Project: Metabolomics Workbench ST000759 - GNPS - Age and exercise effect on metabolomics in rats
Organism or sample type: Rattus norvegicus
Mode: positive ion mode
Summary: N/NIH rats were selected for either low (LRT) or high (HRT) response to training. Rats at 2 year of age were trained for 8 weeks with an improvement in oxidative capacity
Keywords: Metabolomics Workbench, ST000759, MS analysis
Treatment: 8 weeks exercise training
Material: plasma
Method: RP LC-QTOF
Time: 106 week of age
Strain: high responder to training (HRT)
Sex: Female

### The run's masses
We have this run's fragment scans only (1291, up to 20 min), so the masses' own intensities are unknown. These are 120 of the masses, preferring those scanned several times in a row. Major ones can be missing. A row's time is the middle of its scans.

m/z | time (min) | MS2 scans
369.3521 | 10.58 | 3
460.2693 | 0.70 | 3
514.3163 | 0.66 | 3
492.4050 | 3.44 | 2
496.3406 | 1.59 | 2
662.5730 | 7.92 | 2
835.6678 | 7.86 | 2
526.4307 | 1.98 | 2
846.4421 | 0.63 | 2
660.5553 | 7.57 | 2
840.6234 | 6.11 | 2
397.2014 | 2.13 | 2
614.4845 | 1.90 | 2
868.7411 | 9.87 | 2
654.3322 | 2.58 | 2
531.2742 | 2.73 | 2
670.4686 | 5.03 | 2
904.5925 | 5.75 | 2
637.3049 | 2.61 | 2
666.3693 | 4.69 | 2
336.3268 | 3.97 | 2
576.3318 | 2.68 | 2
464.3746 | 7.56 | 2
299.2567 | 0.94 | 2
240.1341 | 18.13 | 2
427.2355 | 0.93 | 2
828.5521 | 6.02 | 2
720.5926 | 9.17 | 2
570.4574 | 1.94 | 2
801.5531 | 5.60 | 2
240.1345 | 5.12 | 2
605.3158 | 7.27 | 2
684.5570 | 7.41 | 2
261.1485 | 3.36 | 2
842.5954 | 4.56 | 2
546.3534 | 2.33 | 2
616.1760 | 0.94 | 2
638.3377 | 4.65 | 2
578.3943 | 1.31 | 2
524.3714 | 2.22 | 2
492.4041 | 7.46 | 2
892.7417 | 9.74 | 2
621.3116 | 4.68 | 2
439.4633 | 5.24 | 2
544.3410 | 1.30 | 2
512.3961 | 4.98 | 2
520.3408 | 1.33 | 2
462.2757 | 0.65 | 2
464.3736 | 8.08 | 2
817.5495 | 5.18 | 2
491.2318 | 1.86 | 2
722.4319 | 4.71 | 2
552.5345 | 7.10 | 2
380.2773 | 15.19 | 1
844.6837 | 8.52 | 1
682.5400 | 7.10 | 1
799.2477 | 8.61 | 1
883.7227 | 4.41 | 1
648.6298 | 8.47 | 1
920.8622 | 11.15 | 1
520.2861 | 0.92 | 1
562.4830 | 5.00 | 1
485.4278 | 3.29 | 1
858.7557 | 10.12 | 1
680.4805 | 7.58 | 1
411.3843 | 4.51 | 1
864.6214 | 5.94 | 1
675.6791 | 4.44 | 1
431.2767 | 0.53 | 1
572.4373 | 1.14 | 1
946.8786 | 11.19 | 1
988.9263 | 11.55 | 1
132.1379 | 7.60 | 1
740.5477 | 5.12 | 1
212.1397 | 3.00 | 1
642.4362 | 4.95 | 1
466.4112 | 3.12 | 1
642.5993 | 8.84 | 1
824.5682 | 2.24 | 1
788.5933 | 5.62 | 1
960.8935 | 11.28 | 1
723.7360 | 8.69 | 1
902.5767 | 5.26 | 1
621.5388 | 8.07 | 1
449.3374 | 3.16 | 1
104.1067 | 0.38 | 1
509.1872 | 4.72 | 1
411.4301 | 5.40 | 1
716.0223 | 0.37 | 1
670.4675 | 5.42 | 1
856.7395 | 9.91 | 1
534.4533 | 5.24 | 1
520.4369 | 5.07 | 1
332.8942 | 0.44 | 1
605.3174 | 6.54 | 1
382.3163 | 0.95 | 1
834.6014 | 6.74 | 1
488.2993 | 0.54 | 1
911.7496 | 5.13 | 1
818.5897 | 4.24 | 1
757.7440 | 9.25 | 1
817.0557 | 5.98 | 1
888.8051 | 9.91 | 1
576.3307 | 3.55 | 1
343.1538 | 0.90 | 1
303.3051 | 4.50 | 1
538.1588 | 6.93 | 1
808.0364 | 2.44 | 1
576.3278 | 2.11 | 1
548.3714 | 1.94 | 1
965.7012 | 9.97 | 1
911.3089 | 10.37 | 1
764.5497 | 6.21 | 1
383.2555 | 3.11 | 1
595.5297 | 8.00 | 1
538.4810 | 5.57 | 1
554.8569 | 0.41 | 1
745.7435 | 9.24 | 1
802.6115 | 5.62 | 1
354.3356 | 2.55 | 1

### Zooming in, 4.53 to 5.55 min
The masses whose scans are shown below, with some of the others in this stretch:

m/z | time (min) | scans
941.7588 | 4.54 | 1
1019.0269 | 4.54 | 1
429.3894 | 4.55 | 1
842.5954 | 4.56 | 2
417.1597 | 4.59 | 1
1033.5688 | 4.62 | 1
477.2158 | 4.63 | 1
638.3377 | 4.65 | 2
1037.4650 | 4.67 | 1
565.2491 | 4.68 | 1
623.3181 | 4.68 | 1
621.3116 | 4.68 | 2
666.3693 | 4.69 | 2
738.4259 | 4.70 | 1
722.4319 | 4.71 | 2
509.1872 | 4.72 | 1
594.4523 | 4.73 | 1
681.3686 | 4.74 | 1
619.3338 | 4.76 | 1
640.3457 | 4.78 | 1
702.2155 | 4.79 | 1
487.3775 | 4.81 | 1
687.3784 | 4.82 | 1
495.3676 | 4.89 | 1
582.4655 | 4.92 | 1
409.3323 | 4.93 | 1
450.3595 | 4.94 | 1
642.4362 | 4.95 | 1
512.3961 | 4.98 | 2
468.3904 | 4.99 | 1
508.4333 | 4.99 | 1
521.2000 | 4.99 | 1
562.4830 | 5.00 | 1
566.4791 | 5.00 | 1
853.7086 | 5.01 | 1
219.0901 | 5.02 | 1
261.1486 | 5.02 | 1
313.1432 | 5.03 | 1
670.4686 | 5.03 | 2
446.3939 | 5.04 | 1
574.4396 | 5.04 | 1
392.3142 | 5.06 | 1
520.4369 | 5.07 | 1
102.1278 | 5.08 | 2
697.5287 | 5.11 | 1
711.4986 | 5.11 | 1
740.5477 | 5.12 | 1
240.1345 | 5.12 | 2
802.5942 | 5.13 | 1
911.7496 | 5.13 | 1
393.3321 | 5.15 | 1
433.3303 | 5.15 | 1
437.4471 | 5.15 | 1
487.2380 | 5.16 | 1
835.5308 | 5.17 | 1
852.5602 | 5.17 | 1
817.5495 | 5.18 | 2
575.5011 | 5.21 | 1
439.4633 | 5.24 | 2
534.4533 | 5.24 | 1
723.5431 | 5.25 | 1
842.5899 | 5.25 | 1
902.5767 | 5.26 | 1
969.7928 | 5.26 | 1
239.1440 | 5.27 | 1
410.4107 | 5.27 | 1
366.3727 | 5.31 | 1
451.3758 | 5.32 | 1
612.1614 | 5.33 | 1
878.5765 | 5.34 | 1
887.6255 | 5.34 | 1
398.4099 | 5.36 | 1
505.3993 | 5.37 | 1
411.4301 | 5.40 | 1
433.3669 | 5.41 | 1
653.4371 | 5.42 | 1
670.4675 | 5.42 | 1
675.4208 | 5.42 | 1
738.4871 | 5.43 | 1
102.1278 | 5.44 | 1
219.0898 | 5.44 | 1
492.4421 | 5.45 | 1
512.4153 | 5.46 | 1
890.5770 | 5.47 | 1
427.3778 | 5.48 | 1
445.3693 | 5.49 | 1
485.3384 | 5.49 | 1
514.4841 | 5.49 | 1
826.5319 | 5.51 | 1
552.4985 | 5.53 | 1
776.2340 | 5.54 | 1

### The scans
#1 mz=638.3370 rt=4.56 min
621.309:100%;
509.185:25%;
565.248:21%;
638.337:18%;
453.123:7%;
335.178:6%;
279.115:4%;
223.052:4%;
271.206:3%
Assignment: Best ion formula, uncertain: C33H54NO7P2+.
Structure candidates for C33H50O7P2 [M+NH4]+, most likely first: 0.39 CC(C)(C)c1ccc(OP2OCC3(CO2)COP(=O)(Oc2ccc(C(C)(C)C)cc2C(C)(C)C)OC3)c(C(C)(C)C)c1; 0.61 something else
Fragment ions: 453.123 C21H27O7P2+; 509.185 C25H35O7P2+; 565.248 C29H43O7P2+ loss of C4H11N; 621.309 C33H51O7P2+ loss of NH3; 638.337 C33H54NO7P2+ (precursor)

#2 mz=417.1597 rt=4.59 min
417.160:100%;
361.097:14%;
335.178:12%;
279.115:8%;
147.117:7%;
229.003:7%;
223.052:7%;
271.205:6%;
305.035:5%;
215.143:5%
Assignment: Likely formula C19H30O6P2 ([M+H]+, ion C19H31O6P2+).
Structure candidates for C19H30O6P2 [M+H]+, most likely first: 0.49 CC(C)(C)c1ccc(OP2OCC3(COP(O)OC3)CO2)c(C(C)(C)C)c1; 0.51 something else
Fragment ions: 147.117 C11H15+; 215.143 C15H19O+; 223.052 C11H12O3P+; 229.003 C5H11O6P2+; 279.115 C15H20O3P+; 305.035 C11H15O6P2+; 335.178 C19H28O3P+ loss of H3O3P; 361.097 C15H23O6P2+ loss of C4H8; 417.160 C19H31O6P2+ (precursor)

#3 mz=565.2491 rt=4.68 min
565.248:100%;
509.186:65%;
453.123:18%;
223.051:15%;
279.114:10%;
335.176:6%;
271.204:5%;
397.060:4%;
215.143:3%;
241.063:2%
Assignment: Best ion formula, uncertain: C29H43O7P2+.
Fragment ions: 215.143 C15H19O+; 271.204 C19H27O+; 397.060 C17H19O7P2+; 453.123 C21H27O7P2+; 509.186 C25H35O7P2+ loss of C4H8; 565.248 C29H43O7P2+ (precursor)

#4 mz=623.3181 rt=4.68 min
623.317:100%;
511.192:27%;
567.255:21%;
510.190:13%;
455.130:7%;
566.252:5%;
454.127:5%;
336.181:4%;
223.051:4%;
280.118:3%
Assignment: Best ion formula, uncertain: C33H51O7P2+. The selected precursor is its M+2 isotope peak.

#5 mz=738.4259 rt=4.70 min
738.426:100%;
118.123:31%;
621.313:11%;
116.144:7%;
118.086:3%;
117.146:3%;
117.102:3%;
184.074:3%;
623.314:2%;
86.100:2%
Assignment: By mass alone: 118.123 C6H16NO+, 118.086 C5H12NO2+, 117.102 C5H13N2O+, 116.144 C7H18N+. No formula scored well. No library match.

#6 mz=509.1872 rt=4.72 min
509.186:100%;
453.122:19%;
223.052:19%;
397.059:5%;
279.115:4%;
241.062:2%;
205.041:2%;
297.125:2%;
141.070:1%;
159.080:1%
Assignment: Reads as metal adduct ion.

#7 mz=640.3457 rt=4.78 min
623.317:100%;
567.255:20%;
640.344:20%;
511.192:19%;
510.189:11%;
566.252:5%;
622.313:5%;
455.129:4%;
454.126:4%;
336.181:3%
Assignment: Mass differences fit NH3 to 623.317. Candidate ion formulas, none certain: C34H51NNaO9+, score 0.15; C29H55NO12P+, score 0.12. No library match.

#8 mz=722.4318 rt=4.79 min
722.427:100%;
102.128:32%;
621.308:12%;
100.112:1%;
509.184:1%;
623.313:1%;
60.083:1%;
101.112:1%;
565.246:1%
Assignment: By mass alone: 102.128 C6H16N+. Candidate ion formulas, none certain: C35H64NO14+, score 0.17. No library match.

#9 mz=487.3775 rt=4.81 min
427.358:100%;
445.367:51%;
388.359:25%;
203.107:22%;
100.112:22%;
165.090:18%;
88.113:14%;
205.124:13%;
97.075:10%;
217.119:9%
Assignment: Mass differences fit C2H2O to 445.367, C2H4O2 to 427.358. By mass alone: 100.112 C6H14N+. No formula scored well. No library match.

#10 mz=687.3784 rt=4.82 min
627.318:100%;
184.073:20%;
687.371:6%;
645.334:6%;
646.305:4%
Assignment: Candidate ion formulas, none certain: C35H59O11S+, score 0.09. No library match.

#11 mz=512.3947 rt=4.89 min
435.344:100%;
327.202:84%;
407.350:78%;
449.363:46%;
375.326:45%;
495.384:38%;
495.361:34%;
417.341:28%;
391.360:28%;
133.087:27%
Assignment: Composition C29H54NO6+; not identified further. This scan alone may not settle the call.

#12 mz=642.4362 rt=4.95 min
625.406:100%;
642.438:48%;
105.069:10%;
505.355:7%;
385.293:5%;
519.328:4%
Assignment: By mass alone: 105.069 C8H9+. No formula scored well. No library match.

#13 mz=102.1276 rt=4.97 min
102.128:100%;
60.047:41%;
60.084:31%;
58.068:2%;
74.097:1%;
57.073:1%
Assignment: Best ion formula, uncertain: C6H16N+.

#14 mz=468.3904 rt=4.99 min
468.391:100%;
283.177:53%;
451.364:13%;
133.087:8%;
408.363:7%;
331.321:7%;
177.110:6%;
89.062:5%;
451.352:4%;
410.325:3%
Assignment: Tentatively Hexaethylene glycol monododecyl ether, CCCCCCCCCCCCOCCOCCOCCOCCOCCOCCO or a related isomer (C24H50O7, [M+NH4]+). Likely class: Organooxygen compounds.
Structure candidates for C24H50O7 [M+NH4]+, most likely first: 0.26 Hexaethylene glycol monododecyl ether, CCCCCCCCCCCCOCCOCCOCCOCCOCCOCCO; 0.04 CCCCCCCCCCC(C)OCCOCCOCCOCCOCCOCCO (in silico); 0.03 CCCCCCCC(CCCC)OCCOCCOCCOCCOCCOCCO; 0.67 something else
Fragment ions: 283.177 C12H27O7+; 331.321 C20H43O3+; 451.364 C24H51O7+ loss of NH3; 468.391 C24H54NO7+ (precursor)

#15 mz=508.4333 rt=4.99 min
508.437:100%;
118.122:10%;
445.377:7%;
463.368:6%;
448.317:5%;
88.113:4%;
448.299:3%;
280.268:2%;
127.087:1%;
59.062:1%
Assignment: By mass alone: 118.122 C6H16NO+. No formula scored well. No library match.

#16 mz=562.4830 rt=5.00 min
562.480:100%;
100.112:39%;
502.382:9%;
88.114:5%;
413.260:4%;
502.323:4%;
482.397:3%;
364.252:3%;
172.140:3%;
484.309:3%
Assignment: By mass alone: 100.112 C6H14N+. Candidate ion formulas, none certain: C35H64NO4+, score 0.13. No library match.

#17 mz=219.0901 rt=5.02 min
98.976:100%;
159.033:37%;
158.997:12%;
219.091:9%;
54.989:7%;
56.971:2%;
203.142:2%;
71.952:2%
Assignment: Reads as metal adduct ion.

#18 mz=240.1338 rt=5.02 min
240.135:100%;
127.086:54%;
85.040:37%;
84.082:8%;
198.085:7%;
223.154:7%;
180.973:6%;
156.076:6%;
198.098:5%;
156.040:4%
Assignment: Best ion formula, uncertain: C11H18N3O3+.
Fragment ions: 84.082 C5H10N+; 85.040 C3H5N2O+; 127.086 C6H11N2O+; 156.040 C5H6N3O3+ loss of C6H12; 156.076 C6H10N3O2+ loss of C5H8O; 240.135 C11H18N3O3+ (precursor)

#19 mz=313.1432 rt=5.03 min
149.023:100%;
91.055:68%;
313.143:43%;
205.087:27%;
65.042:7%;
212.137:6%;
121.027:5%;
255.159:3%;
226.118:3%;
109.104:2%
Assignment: Likely Benzyl butyl phthalate, CCCCOC(=O)c1ccccc1C(=O)OCc1ccccc1 or a close isomer (C19H20O4, [M+H]+). Likely class: Benzene and substituted derivatives.
Structure candidates for C19H20O4 [M+H]+, most likely first: 0.45 Benzyl butyl phthalate, CCCCOC(=O)c1ccccc1C(=O)OCc1ccccc1; 0.55 something else
Fragment ions: 91.055 C7H7+; 121.027 C7H5O2+; 149.023 C8H5O3+; 205.087 C12H13O3+; 313.143 C19H21O4+ (precursor)

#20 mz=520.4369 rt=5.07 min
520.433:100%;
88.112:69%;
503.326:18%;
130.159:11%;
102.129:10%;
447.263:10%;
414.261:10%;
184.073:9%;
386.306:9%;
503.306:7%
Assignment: By mass alone: 130.159 C8H20N+, 88.112 C5H14N+. Candidate ion formulas, none certain: C32H58NO4+, score 0.25. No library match.

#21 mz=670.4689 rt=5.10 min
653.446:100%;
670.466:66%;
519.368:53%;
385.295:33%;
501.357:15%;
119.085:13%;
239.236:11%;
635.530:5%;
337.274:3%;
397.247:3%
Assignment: Best ion formula, uncertain: C40H64NO7+.
Fragment ions: 119.085 C9H11+; 239.236 C16H31O+; 385.295 C22H41O5+; 501.357 C31H49O5+; 519.368 C31H51O6+; 653.446 C40H61O7+ loss of NH3; 670.466 C40H64NO7+ (precursor)

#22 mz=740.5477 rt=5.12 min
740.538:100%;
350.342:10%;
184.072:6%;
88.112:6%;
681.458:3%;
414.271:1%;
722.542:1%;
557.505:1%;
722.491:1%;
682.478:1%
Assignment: By mass alone: 88.112 C5H14N+. No formula scored well. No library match.

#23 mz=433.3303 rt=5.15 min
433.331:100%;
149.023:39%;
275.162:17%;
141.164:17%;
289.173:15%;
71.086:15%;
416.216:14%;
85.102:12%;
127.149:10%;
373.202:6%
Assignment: Likely formula C27H44O4 ([M+H]+, ion C27H45O4+). This scan alone may not settle the call.
Structure candidates for C27H44O4 [M+H]+, most likely first: 0.06 2-O-decyl 1-O-nonyl benzene-1,2-dicarboxylate, CCCCCCCCCCOC(=O)c1ccccc1C(=O)OCCCCCCCCC; 0.04 C=CC(C)(C)OC(=O)C(C)C1CCC2C3C(O)CC4CC(O)CCC4(C)C3CCC12C; 0.90 something else
Fragment ions: 71.086 C5H11+; 85.102 C6H13+; 127.149 C9H19+; 141.164 C10H21+; 149.023 C8H5O3+; 433.331 C27H45O4+ (precursor)

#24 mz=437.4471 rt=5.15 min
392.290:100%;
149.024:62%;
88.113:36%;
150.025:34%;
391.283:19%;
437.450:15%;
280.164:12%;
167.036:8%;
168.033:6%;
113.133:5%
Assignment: By mass alone: 113.133 C8H17+, 88.113 C5H14N+. No formula scored well. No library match.

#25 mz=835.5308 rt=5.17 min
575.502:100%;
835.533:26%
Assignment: Likely formula C43H79O13P ([M+H]+, ion C43H80O13P+). Likely class: Glycerophospholipids.
Fragment ions: 575.502 C37H67O4+; 835.533 C43H80O13P+ (precursor)

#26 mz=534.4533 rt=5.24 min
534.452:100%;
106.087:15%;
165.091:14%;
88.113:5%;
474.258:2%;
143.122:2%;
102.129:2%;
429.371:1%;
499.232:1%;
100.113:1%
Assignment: Candidate ion formulas, none certain: C33H60NO4+, score 0.67. Assuming C33H60NO4+: fragments: 429.371 C29H49O2+, 165.091 C10H13O2+. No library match.

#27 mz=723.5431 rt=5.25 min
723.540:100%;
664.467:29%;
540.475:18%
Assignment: Tentatively the lipid SM 34:2;O2 (C39H77N2O6P, [M+Na]+).
Fragment ions: 664.467 C36H68NNaO6P+ loss of C3H9N; 723.540 C39H77N2NaO6P+ (precursor)

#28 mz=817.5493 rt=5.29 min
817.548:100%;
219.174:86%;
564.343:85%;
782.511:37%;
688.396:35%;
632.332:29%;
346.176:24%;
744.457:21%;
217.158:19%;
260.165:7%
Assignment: Likely formula C48H69N3O7 ([M+NH4]+, ion C48H73N4O7+). Likely class: Benzene and substituted derivatives.
Structure candidates for C48H69N3O7 [M+NH4]+, most likely first: 0.12 CC(C)(C)c1cc(Cn2c(=O)n(Cc3cc(C(C)(C)C)c(O)c(C(C)(C)C)c3)c(=O)n(C(O)c3cc(C(C)(C)C)c(O)c(C(C)(C)C)c3)c2=O)cc(C(C)(C)C)c1O (in silico); 0.04 CC(C)(C)c1cc(Cn2c(=O)n(Cc3cc(C(C)(C)C)c(O)c(C(C)(C)C)c3)c(=O)n(Cc3cc(C(C)(C)C)c(O)c(C(C)(C)CO)c3)c2=O)cc(C(C)(C)C)c1O (in silico); 0.84 something else
Fragment ions: 217.158 C15H21O+; 219.174 C15H23O+; 260.165 C16H22NO2+; 346.176 C18H24N3O4+; 564.343 C33H46N3O5+; 632.332 C36H46N3O7+; 688.396 C40H54N3O7+; 744.457 C44H62N3O7+ loss of C4H11N; 782.511 C48H68N3O6+ loss of H2O + NH3; 817.548 C48H73N4O7+ (precursor)

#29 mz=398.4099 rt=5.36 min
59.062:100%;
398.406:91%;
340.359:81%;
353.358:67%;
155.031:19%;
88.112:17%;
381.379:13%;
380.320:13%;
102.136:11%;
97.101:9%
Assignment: By mass alone: 97.101 C7H13+, 88.112 C5H14N+. No formula scored well. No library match.

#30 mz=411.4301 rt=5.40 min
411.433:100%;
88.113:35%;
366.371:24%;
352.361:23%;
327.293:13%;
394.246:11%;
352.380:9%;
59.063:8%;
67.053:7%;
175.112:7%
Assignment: Mass differences fit C2H7N to 366.371. By mass alone: 88.113 C5H14N+. No formula scored well. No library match.

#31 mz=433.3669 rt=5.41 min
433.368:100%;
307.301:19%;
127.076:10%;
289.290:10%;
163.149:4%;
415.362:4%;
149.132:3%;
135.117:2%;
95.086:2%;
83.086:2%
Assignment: Best ion formula, uncertain: C28H49O3+. This scan alone may not settle the call.
Structure candidates, most likely first: 0.04 CC(CCC(=O)OC(C)(C)C)C1CCC2C3CCC4CC(O)CCC4(C)C3CCC12C as [M+H]+; 0.04 CCOC(=O)CCCCC(C)C1CCC2C3CCC4CC(O)CCC4(C)C3CCC12C as [M+H]+; 0.03 CCC1C(O)C2C3CCC(C(C)CCC(=O)OC)C3(C)CCC2C2(C)CCC(C)CC12 as [M+H]+; 0.03 ergosta-3beta,5alpha,6beta,25-tetrol, CC(CCC(C)C(C)(C)O)C1CCC2C3CC(O)C4(O)CC(O)CCC4(C)C3CCC12C as [M+H-H2O]+; 0.86 something else
Fragment ions: 83.086 C6H11+; 95.086 C7H11+; 127.076 C7H11O2+; 135.117 C10H15+; 149.132 C11H17+; 163.149 C12H19+; 289.290 C21H37+; 307.301 C21H39O+; 433.368 C28H49O3+ (precursor)

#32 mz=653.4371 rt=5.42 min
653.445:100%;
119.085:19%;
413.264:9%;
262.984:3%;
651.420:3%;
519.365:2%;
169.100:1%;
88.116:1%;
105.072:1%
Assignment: Best ion formula, uncertain: C40H61O7+. This ion alone may not settle the call.
Fragment ions: 119.085 C9H11+; 653.445 C40H61O7+ (precursor)

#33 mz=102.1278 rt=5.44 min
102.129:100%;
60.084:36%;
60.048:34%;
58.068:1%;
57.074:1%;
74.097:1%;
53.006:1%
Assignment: Best ion formula, uncertain: C6H16N+.

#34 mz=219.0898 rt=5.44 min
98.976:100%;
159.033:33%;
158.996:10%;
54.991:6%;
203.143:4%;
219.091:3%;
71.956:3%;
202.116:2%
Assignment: Reads as metal adduct ion.

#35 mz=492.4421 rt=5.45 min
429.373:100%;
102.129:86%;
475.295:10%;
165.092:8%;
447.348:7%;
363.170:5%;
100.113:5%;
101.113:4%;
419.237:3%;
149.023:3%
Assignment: Best ion formula, uncertain: C31H58NO3+.
Fragment ions: 165.092 C10H13O2+; 429.373 C29H49O2+

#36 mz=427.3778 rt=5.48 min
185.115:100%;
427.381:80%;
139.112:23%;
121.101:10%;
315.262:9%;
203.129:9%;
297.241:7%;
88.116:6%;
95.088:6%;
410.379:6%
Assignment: Composition C26H51O4+; not identified further. This scan alone may not settle the call.

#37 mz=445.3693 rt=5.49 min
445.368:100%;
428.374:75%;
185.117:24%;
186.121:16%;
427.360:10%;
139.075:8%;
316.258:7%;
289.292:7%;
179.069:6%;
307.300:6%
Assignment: Best ion formula, uncertain: C29H49O3+. This scan alone may not settle the call.

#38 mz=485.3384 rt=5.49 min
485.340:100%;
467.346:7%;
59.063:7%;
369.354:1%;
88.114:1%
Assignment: Best ion formula, uncertain: C29H50KO3+. This ion alone may not settle the call.

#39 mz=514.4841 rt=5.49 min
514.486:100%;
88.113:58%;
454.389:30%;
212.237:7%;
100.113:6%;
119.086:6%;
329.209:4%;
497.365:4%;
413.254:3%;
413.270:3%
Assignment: By mass alone: 119.086 C9H11+, 100.113 C6H14N+, 88.113 C5H14N+. No formula scored well. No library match.

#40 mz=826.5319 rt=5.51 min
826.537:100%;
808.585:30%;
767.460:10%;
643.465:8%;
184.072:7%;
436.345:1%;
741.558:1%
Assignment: Composition C46H78NNaO8P+; not identified further.

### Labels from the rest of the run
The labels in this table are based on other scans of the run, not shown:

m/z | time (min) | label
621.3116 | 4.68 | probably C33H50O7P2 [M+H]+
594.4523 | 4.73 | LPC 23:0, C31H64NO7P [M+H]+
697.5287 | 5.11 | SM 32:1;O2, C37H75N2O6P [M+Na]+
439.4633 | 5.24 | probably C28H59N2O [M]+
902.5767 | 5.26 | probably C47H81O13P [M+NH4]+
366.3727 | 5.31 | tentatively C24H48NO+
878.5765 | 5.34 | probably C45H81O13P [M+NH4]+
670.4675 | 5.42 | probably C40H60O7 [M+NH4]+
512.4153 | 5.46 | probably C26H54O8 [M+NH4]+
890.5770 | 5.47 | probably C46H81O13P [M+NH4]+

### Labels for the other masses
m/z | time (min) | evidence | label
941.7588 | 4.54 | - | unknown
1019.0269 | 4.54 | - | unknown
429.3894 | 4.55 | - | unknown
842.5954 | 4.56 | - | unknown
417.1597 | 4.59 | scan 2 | probably C19H30O6P2 [M+H]+
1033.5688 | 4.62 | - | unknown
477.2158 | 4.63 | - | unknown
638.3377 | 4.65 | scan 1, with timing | probably [M+NH4]+ of the molecule that gives 621.3116 (C33H50O7P2)
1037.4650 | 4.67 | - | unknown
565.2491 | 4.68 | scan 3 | tentatively C29H43O7P2+
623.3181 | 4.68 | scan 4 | perhaps an isotope peak of C33H51O7P2+
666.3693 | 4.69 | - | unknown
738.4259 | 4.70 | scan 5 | unknown
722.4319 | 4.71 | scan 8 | unknown
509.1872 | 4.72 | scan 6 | probably a metal adduct ion
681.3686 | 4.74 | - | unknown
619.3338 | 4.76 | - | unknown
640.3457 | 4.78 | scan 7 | unknown
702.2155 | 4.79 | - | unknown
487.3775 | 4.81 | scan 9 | unknown
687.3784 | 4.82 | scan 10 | unknown
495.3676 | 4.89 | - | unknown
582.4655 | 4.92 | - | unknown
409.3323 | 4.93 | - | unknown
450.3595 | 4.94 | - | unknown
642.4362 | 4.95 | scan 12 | unknown
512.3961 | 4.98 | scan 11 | probably C29H54NO6+
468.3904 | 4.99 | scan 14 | tentatively Hexaethylene glycol monododecyl ether or an isomer, C24H50O7 [M+NH4]+, usually a lab contaminant
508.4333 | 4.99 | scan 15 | unknown
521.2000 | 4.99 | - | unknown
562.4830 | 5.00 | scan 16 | unknown
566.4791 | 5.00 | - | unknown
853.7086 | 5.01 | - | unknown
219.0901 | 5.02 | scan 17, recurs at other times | probably a metal adduct ion (perhaps background, or a peak's tail)
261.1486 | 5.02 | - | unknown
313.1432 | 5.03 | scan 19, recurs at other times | likely Benzyl butyl phthalate or an isomer, C19H20O4 [M+H]+, usually a lab contaminant (perhaps background, or a peak's tail)
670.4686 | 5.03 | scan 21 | tentatively C40H64NO7+
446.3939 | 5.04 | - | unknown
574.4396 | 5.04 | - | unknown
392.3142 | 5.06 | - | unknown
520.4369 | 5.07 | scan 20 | unknown
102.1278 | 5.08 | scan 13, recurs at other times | tentatively C6H16N+ (perhaps background, or a peak's tail)
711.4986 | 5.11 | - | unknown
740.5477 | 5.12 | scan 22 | unknown
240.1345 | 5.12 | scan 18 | tentatively C11H18N3O3+
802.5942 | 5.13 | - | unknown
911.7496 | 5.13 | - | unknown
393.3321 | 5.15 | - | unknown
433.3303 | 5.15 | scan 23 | probably C27H44O4 [M+H]+
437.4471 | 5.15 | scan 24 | unknown
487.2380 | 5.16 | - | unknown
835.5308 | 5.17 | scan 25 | probably C43H79O13P [M+H]+
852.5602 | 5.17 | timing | probably [M+NH4]+ of the molecule that gives 835.5308 (C43H79O13P)
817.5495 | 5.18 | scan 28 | probably C48H69N3O7 [M+NH4]+
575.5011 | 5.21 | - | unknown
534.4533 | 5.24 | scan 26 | unknown
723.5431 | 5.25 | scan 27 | tentatively SM 34:2;O2, C39H77N2O6P [M+Na]+
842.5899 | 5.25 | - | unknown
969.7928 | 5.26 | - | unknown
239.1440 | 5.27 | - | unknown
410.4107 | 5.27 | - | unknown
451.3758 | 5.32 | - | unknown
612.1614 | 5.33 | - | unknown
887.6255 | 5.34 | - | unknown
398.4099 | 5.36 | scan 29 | unknown
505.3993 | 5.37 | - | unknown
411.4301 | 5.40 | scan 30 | unknown
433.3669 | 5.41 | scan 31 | tentatively C28H49O3+
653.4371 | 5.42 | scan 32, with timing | probably [M+H]+ of the molecule that gives 670.4675 (C40H60O7)
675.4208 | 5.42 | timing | probably [M+Na]+ of the molecule that gives 670.4675 (C40H60O7)
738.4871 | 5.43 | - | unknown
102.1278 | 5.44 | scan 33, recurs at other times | tentatively C6H16N+ (perhaps background, or a peak's tail)
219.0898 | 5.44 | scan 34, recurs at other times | probably a metal adduct ion (perhaps background, or a peak's tail)
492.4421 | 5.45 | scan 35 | tentatively C31H58NO3+
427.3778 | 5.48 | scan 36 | probably C26H51O4+
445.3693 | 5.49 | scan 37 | tentatively C29H49O3+
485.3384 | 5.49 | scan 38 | tentatively C29H50KO3+
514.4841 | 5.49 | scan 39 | unknown
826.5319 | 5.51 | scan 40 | probably C46H78NNaO8P+
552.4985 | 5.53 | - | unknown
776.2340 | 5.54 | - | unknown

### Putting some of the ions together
- At 4.68 min, 2 masses probably come from one molecule, C33H50O7P2: 621.3116 [M+H]+ and 638.3377 [M+NH4]+.
- At 5.17 min, 2 masses probably come from one molecule, C43H79O13P: 835.5308 [M+H]+ and 852.5602 [M+NH4]+.
- At 5.42 min, 3 masses probably come from one molecule, C40H60O7: 670.4675 [M+NH4]+, 653.4371 [M+H]+ and 675.4208 [M+Na]+.